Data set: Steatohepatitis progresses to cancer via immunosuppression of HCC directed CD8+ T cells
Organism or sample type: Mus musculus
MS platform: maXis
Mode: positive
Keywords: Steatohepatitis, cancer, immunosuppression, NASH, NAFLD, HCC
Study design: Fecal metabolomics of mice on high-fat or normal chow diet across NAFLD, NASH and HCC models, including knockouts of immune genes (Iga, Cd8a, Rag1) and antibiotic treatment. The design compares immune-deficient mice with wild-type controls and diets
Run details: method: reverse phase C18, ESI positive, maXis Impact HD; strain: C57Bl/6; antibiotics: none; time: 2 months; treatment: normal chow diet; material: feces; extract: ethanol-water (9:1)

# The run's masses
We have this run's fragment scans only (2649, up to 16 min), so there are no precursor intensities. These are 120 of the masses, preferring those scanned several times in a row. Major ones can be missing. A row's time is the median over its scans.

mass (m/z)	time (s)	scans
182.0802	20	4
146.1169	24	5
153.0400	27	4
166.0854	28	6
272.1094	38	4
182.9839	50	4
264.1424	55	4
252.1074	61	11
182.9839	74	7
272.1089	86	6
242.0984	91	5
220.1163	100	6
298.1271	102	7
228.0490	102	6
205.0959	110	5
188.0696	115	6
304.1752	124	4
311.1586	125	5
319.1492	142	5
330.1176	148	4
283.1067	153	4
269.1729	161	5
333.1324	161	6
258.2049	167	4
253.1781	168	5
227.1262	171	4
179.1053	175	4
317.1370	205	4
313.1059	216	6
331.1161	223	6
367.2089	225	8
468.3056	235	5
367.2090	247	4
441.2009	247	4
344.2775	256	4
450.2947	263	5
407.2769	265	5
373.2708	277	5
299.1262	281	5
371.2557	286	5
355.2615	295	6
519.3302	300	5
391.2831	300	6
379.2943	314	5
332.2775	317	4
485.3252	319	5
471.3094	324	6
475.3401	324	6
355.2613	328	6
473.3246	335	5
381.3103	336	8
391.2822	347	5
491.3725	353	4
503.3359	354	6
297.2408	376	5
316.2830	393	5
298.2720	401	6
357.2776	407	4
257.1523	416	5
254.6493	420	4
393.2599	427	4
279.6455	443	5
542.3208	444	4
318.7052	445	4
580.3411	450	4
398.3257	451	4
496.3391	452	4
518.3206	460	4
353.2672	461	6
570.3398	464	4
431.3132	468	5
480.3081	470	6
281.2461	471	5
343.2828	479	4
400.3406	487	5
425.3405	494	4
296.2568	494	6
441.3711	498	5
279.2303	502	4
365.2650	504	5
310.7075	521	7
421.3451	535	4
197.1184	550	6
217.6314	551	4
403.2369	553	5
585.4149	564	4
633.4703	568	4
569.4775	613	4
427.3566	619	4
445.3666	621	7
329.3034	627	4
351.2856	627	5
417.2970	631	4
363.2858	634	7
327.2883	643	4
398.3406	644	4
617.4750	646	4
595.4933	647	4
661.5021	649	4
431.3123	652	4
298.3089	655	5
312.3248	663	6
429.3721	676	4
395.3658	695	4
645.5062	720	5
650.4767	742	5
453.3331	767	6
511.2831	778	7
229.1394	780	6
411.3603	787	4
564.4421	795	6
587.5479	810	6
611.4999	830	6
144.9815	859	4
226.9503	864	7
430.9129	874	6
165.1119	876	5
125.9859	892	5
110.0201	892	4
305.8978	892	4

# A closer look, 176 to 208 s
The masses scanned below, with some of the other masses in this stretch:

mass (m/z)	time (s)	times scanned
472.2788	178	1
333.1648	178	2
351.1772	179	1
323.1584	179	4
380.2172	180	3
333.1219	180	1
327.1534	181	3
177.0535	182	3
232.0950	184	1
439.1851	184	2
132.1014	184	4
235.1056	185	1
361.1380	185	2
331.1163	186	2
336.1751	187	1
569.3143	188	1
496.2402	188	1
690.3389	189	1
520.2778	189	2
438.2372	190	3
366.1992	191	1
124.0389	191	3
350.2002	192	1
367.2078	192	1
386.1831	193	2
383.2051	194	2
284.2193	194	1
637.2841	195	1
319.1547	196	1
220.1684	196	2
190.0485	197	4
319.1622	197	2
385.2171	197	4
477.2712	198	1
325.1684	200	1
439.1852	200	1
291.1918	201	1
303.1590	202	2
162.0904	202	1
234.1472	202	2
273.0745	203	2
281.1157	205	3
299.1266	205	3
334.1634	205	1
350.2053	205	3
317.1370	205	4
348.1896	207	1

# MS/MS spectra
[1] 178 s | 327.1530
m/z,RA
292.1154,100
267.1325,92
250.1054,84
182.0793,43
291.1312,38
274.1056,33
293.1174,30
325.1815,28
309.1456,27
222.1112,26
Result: Losses from the precursor: H2O + NH3 to 292.1154, 2 H2O to 291.1312, C2H4O2 to 267.1325. Candidate ion formulas, none certain: C15H23N2O6+, score 0.67. The first would be C15H22N2O6 as [M+H]+. Assuming C15H23N2O6+: peaks explained: 309.1456 C15H21N2O5+, 292.1154 C15H18NO5+, 291.1312 C15H19N2O4+, 274.1056 C15H16NO4+, 267.1325 C13H19N2O4+, 250.1054 C13H16NO4+, 222.1112 C12H16NO3+, 182.0793 C9H12NO3+. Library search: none.

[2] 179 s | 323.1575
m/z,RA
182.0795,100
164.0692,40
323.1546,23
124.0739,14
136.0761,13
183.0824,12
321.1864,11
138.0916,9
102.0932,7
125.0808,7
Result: Best ion formula, uncertain: C16H23N2O5+. This scan alone may not settle the call.
Annotated peaks:
- 124.0739 C7H10NO+
- 136.0761 C8H10NO+
- 138.0916 C8H12NO+
- 164.0692 C9H10NO2+
- 182.0795 C9H12NO3+

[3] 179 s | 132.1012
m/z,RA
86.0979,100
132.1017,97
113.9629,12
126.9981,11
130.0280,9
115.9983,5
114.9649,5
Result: The ion is C6H14NO2+.

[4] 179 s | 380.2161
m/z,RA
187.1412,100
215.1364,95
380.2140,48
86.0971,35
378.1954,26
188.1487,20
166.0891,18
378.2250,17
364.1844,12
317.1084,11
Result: The ion is C19H30N3O5+. This scan alone may not settle the call.

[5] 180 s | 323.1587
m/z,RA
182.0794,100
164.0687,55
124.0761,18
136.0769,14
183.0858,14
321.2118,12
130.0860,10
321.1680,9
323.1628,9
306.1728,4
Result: Best ion formula, uncertain: C16H23N2O5+.
Annotated peaks:
- 124.0761 C7H10NO+
- 130.0860 C6H12NO2+
- 164.0687 C9H10NO2+
- 182.0794 C9H12NO3+

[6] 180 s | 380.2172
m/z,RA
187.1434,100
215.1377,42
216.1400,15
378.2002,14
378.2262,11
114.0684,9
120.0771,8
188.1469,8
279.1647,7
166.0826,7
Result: Best ion formula, uncertain: C19H30N3O5+.
Annotated peaks:
- 120.0771 C3H10N3O2+
- 187.1434 C9H19N2O2+
- 215.1377 C10H19N2O3+
Structure candidates for C19H29N3O5 [M+H]+, most likely first:
- Thr-Ile-Phe, CCC(C)C(NC(=O)C(N)C(C)O)C(=O)NC(Cc1ccccc1)C(=O)O, p=0.18
- Thr-Leu-Phe, CC(C)CC(NC(=O)C(N)C(C)O)C(=O)NC(Cc1ccccc1)C(=O)O, p=0.13
- none of these, p=0.69

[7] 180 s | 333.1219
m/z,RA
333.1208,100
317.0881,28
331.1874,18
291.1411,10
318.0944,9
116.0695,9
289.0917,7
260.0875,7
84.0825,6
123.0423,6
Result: Best ion formula, uncertain: C20H17N2O3+.

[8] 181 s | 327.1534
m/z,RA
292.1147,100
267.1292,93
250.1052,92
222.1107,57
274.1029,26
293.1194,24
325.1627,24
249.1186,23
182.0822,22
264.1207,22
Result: Best ion formula, uncertain: C15H23N2O6+.
Annotated peaks:
- 222.1107 C12H16NO3+
- 250.1052 C13H16NO4+ loss of C2H7NO2
- 264.1207 C14H18NO4+ loss of CH5NO2
- 292.1147 C15H18NO5+ loss of H2O + NH3

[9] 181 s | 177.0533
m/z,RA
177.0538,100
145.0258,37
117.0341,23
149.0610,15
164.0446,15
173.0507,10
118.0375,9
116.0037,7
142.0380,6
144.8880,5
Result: Ion C10H9O3+, likely [M+H]+ of C10H8O3; structure open.

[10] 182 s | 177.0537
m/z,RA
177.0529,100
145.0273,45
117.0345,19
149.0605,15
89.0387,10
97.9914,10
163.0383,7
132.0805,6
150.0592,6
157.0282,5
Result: Ion C10H9O3+, likely [M+H]+ of C10H8O3; structure open.
Annotated peaks:
- 89.0387 C7H5+ loss of C3H4O3
- 145.0273 C9H5O2+ loss of CH4O
- 149.0605 C9H9O2+ loss of CO
- 163.0383 C9H7O3+ loss of CH2
- 177.0529 C10H9O3+ (precursor)

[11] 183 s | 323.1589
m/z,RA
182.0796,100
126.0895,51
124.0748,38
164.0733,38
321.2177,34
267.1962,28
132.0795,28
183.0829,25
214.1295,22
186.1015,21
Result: Best ion formula, uncertain: C16H23N2O5+. This scan alone may not settle the call.

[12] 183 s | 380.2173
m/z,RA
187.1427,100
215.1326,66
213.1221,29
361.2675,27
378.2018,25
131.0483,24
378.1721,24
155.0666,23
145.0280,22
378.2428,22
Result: Best ion formula, uncertain: C19H30N3O5+. This scan alone may not settle the call.

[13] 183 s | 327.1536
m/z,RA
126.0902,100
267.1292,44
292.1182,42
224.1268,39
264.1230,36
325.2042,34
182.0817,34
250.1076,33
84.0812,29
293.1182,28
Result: The ion is C15H23N2O6+. This scan alone may not settle the call.
Annotated peaks:
- 84.0812 C5H10N+
- 126.0902 C7H12NO+
- 182.0817 C9H12NO3+
- 224.1268 C12H18NO3+
- 250.1076 C13H16NO4+ loss of C2H7NO2
- 264.1230 C14H18NO4+ loss of CH5NO2
- 292.1182 C15H18NO5+ loss of H2O + NH3

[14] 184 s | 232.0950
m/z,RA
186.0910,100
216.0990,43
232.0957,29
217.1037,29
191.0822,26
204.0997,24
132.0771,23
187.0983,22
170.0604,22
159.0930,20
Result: Best ion formula, uncertain: C13H14NO3+. This scan alone may not settle the call. Some main peaks are unassigned, so the spectrum may be mixed.

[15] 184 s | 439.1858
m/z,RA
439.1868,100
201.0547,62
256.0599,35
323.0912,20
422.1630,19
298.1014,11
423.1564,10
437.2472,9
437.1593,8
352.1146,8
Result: Best ion formula, uncertain: C24H27N2O6+. This scan alone may not settle the call.
Annotated peaks:
- 201.0547 C12H9O3+
- 256.0599 C14H10NO4+
- 323.0912 C19H15O5+
- 352.1146 C20H18NO5+ loss of C4H9NO
- 423.1564 C23H23N2O6+ loss of CH4
- 439.1868 C24H27N2O6+ (precursor)

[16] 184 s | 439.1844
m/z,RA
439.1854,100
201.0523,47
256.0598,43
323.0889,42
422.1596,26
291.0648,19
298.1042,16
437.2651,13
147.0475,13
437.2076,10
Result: Best ion formula, uncertain: C24H27N2O6+. This scan alone may not settle the call.
Annotated peaks:
- 201.0523 C12H9O3+
- 256.0598 C14H10NO4+
- 291.0648 C18H11O4+
- 298.1042 C17H16NO4+
- 323.0889 C19H15O5+
- 422.1596 C24H24NO6+ loss of NH3
- 439.1854 C24H27N2O6+ (precursor)

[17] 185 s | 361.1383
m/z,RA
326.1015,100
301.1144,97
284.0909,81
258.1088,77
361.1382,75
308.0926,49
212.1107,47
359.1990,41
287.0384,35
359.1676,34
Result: Losses from the precursor: H2O + NH3 to 326.1015. No confident formula. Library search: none.

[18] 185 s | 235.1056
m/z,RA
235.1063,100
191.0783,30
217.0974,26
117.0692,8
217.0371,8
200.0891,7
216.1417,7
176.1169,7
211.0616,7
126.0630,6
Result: Best ion formula, uncertain: C12H15N2O3+. This scan alone may not settle the call.

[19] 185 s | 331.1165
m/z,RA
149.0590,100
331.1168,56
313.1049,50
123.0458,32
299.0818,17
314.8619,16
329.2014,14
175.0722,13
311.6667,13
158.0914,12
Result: Losses from the precursor: H2O to 313.1049. No confident formula. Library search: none.

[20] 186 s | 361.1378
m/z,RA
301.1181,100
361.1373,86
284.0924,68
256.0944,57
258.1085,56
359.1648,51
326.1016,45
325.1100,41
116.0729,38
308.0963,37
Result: Losses from the precursor: H2O + NH3 to 326.1016, C2H4O2 to 301.1181. No confident formula. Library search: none.

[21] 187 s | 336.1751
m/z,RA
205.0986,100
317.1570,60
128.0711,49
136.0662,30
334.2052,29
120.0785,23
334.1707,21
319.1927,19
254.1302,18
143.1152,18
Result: Fragments with one fitting formula: 128.0711 C6H10NO2+. No confident formula. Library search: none.

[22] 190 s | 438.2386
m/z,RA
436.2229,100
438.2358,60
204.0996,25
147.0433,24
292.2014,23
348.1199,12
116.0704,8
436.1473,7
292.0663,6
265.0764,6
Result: Best ion formula, uncertain: C25H32N3O4+.

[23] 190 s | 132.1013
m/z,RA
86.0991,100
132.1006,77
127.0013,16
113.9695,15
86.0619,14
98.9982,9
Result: The ion is C6H14NO2+.

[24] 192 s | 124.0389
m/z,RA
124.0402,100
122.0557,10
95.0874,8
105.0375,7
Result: Best ion formula, uncertain: C6H6NO2+.

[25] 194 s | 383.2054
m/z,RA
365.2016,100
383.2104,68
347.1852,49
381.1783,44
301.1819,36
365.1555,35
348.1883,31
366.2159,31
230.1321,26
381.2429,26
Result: Losses from the precursor: 2 H2O to 347.1852. No confident formula. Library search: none.

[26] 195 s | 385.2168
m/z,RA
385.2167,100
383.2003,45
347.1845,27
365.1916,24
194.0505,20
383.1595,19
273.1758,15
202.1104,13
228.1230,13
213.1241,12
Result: Best ion formula, uncertain: C20H33O7+. Another ion of the same compound would help confirm this. Some main peaks are unassigned, so the spectrum may be mixed.

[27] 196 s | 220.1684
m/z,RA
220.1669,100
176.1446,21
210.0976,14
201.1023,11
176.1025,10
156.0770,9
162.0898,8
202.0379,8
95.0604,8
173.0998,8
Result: No confident formula. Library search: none.

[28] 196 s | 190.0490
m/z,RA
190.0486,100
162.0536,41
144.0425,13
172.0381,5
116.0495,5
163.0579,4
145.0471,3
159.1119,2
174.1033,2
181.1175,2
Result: Tentatively Kynurenic acid, O=C(O)c1cc(=O)c2ccccc2[nH]1 (C10H7NO3, [M+H]+). This scan alone may not settle the call.
Annotated peaks:
- 116.0495 C8H6N+ loss of C2H2O3
- 144.0425 C9H6NO+ loss of CH2O2
- 162.0536 C9H8NO2+ loss of CO
- 172.0381 C10H6NO2+ loss of H2O
- 190.0486 C10H8NO3+ (precursor)
Structure candidates for C10H7NO3 [M+H]+, most likely first:
- Kynurenic acid, O=C(O)c1cc(=O)c2ccccc2[nH]1, p=0.52
- 8-hydroxy-2-quinolinecarboxylic acid, O=C(O)c1ccc2cccc(O)c2n1, p=0.09
- none of these, p=0.39

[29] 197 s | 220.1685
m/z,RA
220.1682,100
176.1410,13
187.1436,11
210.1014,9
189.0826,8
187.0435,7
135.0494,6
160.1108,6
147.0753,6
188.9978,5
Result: Best ion formula, uncertain: C14H22NO+.

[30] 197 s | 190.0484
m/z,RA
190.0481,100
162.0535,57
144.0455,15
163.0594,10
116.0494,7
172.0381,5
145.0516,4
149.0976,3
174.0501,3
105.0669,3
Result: Best ion formula, uncertain: C10H8NO3+. This scan alone may not settle the call.
Annotated peaks:
- 116.0494 C8H6N+ loss of C2H2O3
- 162.0535 C9H8NO2+ loss of CO
- 172.0381 C10H6NO2+ loss of H2O
- 190.0481 C10H8NO3+ (precursor)
Structure candidates for C10H7NO3 [M+H]+, most likely first:
- Kynurenic acid, O=C(O)c1cc(=O)c2ccccc2[nH]1, p=0.31
- 8-hydroxy-2-quinolinecarboxylic acid, O=C(O)c1ccc2cccc(O)c2n1, p=0.06
- none of these, p=0.63

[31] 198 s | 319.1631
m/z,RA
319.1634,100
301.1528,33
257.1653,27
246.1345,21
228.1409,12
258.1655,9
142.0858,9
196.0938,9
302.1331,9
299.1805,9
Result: Best ion formula, uncertain: C17H23N2O4+. This scan alone may not settle the call.

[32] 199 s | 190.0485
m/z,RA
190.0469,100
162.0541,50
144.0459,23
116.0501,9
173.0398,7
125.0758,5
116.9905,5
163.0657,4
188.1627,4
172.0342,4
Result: Ion C10H8NO3+, likely [M+H]+ of C10H7NO3; structure open. This scan alone may not settle the call.
Annotated peaks:
- 116.0501 C8H6N+ loss of C2H2O3
- 162.0541 C9H8NO2+ loss of CO
- 190.0469 C10H8NO3+ (precursor)
Structure candidates for C10H7NO3 [M+H]+, most likely first:
- Kynurenic acid, O=C(O)c1cc(=O)c2ccccc2[nH]1, p=0.42
- 8-hydroxy-2-quinolinecarboxylic acid, O=C(O)c1ccc2cccc(O)c2n1, p=0.08
- none of these, p=0.50

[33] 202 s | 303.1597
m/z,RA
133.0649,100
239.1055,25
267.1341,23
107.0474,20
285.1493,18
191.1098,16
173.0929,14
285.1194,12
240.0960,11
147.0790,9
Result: Tentatively Enterodiol, OCC(Cc1cccc(O)c1)C(CO)Cc1cccc(O)c1 (C18H22O4, [M+H]+).
Annotated peaks:
- 107.0474 C7H7O+
- 133.0649 C9H9O+
- 147.0790 C10H11O+
- 239.1055 C16H15O2+
- 267.1341 C18H19O2+ loss of 2 H2O
- 285.1493 C18H21O3+ loss of H2O
Structure candidates for C18H22O4 [M+H]+, most likely first:
- Enterodiol, OCC(Cc1cccc(O)c1)C(CO)Cc1cccc(O)c1, p=0.61
- none of these, p=0.39

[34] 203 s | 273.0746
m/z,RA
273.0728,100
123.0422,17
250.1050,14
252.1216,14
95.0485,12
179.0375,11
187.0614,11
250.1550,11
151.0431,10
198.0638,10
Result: Best ion formula, uncertain: C15H13O5+.

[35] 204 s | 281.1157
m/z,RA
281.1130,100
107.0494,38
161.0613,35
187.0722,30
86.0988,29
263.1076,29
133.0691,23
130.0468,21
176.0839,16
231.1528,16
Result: Best ion formula, uncertain: C18H17O3+. Some main peaks are unassigned, so the spectrum may be mixed.

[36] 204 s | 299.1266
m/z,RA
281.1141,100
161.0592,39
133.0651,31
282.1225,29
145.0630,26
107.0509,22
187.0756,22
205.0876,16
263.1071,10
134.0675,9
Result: Tentatively Enterolactone, O=C1OCC(Cc2cccc(O)c2)C1Cc1cccc(O)c1 (C18H18O4, [M+H]+).
Annotated peaks:
- 133.0651 C9H9O+
- 145.0630 C10H9O+
- 161.0592 C10H9O2+
- 187.0756 C12H11O2+
- 263.1071 C18H15O2+ loss of 2 H2O
- 281.1141 C18H17O3+ loss of H2O
Structure candidates for C18H18O4 [M+H]+, most likely first:
- Enterolactone, O=C1OCC(Cc2cccc(O)c2)C1Cc1cccc(O)c1, p=0.55
- O=C(O)CCc1ccc2c(c1)CCC(c1ccc(O)cc1)O2 (in silico), p=0.03
- none of these, p=0.42

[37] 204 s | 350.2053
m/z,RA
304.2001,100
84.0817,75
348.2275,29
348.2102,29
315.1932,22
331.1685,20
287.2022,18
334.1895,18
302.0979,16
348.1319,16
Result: Losses from the precursor: CH2O2 to 304.2001. Candidate ion formulas, none certain: C18H28N3O4+, score 0.52. The first would be C18H27N3O4 as [M+H]+. Assuming C18H28N3O4+: assigned product ions: 304.2001 C17H26N3O2+, 84.0817 C5H10N+. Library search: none.

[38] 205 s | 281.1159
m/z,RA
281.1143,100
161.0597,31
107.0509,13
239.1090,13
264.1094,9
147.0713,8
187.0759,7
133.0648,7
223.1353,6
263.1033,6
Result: Comes out with scan 36, and the two masses fit one molecule, C18H18O4, as [M+H]+ there and [M+H-H2O]+ here. The ion is then C18H17O3+.

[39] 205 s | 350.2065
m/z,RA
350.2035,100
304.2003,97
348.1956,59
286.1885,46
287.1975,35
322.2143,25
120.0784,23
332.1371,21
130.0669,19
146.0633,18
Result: Best ion formula, uncertain: C18H28N3O4+.

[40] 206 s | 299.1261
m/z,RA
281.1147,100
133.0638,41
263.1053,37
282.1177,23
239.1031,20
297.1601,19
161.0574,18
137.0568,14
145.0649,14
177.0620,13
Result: The ion is C18H19O4+.
Annotated peaks:
- 133.0638 C9H9O+
- 145.0649 C10H9O+
- 161.0574 C10H9O2+
- 263.1053 C18H15O2+ loss of 2 H2O
- 281.1147 C18H17O3+ loss of H2O

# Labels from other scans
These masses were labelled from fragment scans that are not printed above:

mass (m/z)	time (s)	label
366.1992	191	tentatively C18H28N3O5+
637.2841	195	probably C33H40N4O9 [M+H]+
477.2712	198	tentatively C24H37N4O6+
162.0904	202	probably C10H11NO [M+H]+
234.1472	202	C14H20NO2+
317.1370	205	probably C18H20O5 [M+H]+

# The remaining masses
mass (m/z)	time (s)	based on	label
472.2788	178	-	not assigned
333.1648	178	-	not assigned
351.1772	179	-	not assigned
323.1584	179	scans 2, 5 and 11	tentatively C16H23N2O5+
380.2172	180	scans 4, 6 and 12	probably C19H30N3O5+
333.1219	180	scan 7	tentatively C20H17N2O3+
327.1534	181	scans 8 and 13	tentatively C15H23N2O6+
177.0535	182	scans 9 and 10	probably C10H8O3 [M+H]+
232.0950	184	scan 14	tentatively C13H14NO3+ (the spectrum may be mixed)
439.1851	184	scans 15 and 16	tentatively C24H27N2O6+
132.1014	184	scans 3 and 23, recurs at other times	probably C6H14NO2+ (perhaps background, or a peak's tail)
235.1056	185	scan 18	tentatively C12H15N2O3+
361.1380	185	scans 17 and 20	not assigned
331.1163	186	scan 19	not assigned
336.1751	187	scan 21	not assigned
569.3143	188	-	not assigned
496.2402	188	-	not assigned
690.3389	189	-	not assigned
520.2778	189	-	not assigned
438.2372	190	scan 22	tentatively C25H32N3O4+
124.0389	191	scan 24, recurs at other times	tentatively C6H6NO2+ (perhaps background, or a peak's tail)
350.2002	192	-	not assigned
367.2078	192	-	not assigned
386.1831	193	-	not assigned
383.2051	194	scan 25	not assigned
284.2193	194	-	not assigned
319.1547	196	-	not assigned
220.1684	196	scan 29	tentatively C14H22NO+
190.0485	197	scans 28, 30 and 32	tentatively Kynurenic acid, C10H7NO3 [M+H]+
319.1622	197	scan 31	tentatively C17H23N2O4+
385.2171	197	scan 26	tentatively C20H33O7+ (the spectrum may be mixed)
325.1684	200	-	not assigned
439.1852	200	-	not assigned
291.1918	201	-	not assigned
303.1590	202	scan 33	tentatively Enterodiol, C18H22O4 [M+H]+
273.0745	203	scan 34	tentatively C15H13O5+
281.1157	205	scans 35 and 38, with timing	probably [M+H-H2O]+ of the molecule that gives 299.1266 (tentatively Enterolactone)
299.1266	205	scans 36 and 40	tentatively Enterolactone, C18H18O4 [M+H]+
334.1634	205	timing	probably [M+NH4]+ of the molecule that gives 317.1370 (C18H20O5)
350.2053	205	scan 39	tentatively C18H28N3O4+
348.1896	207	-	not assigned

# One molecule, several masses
- At 205 s, 2 masses probably come from one molecule, tentatively Enterolactone (C18H18O4): 299.1266 [M+H]+ and 281.1157 [M+H-H2O]+.
- At 205 s, 2 masses probably come from one molecule, C18H20O5: 317.1370 [M+H]+ and 334.1634 [M+NH4]+.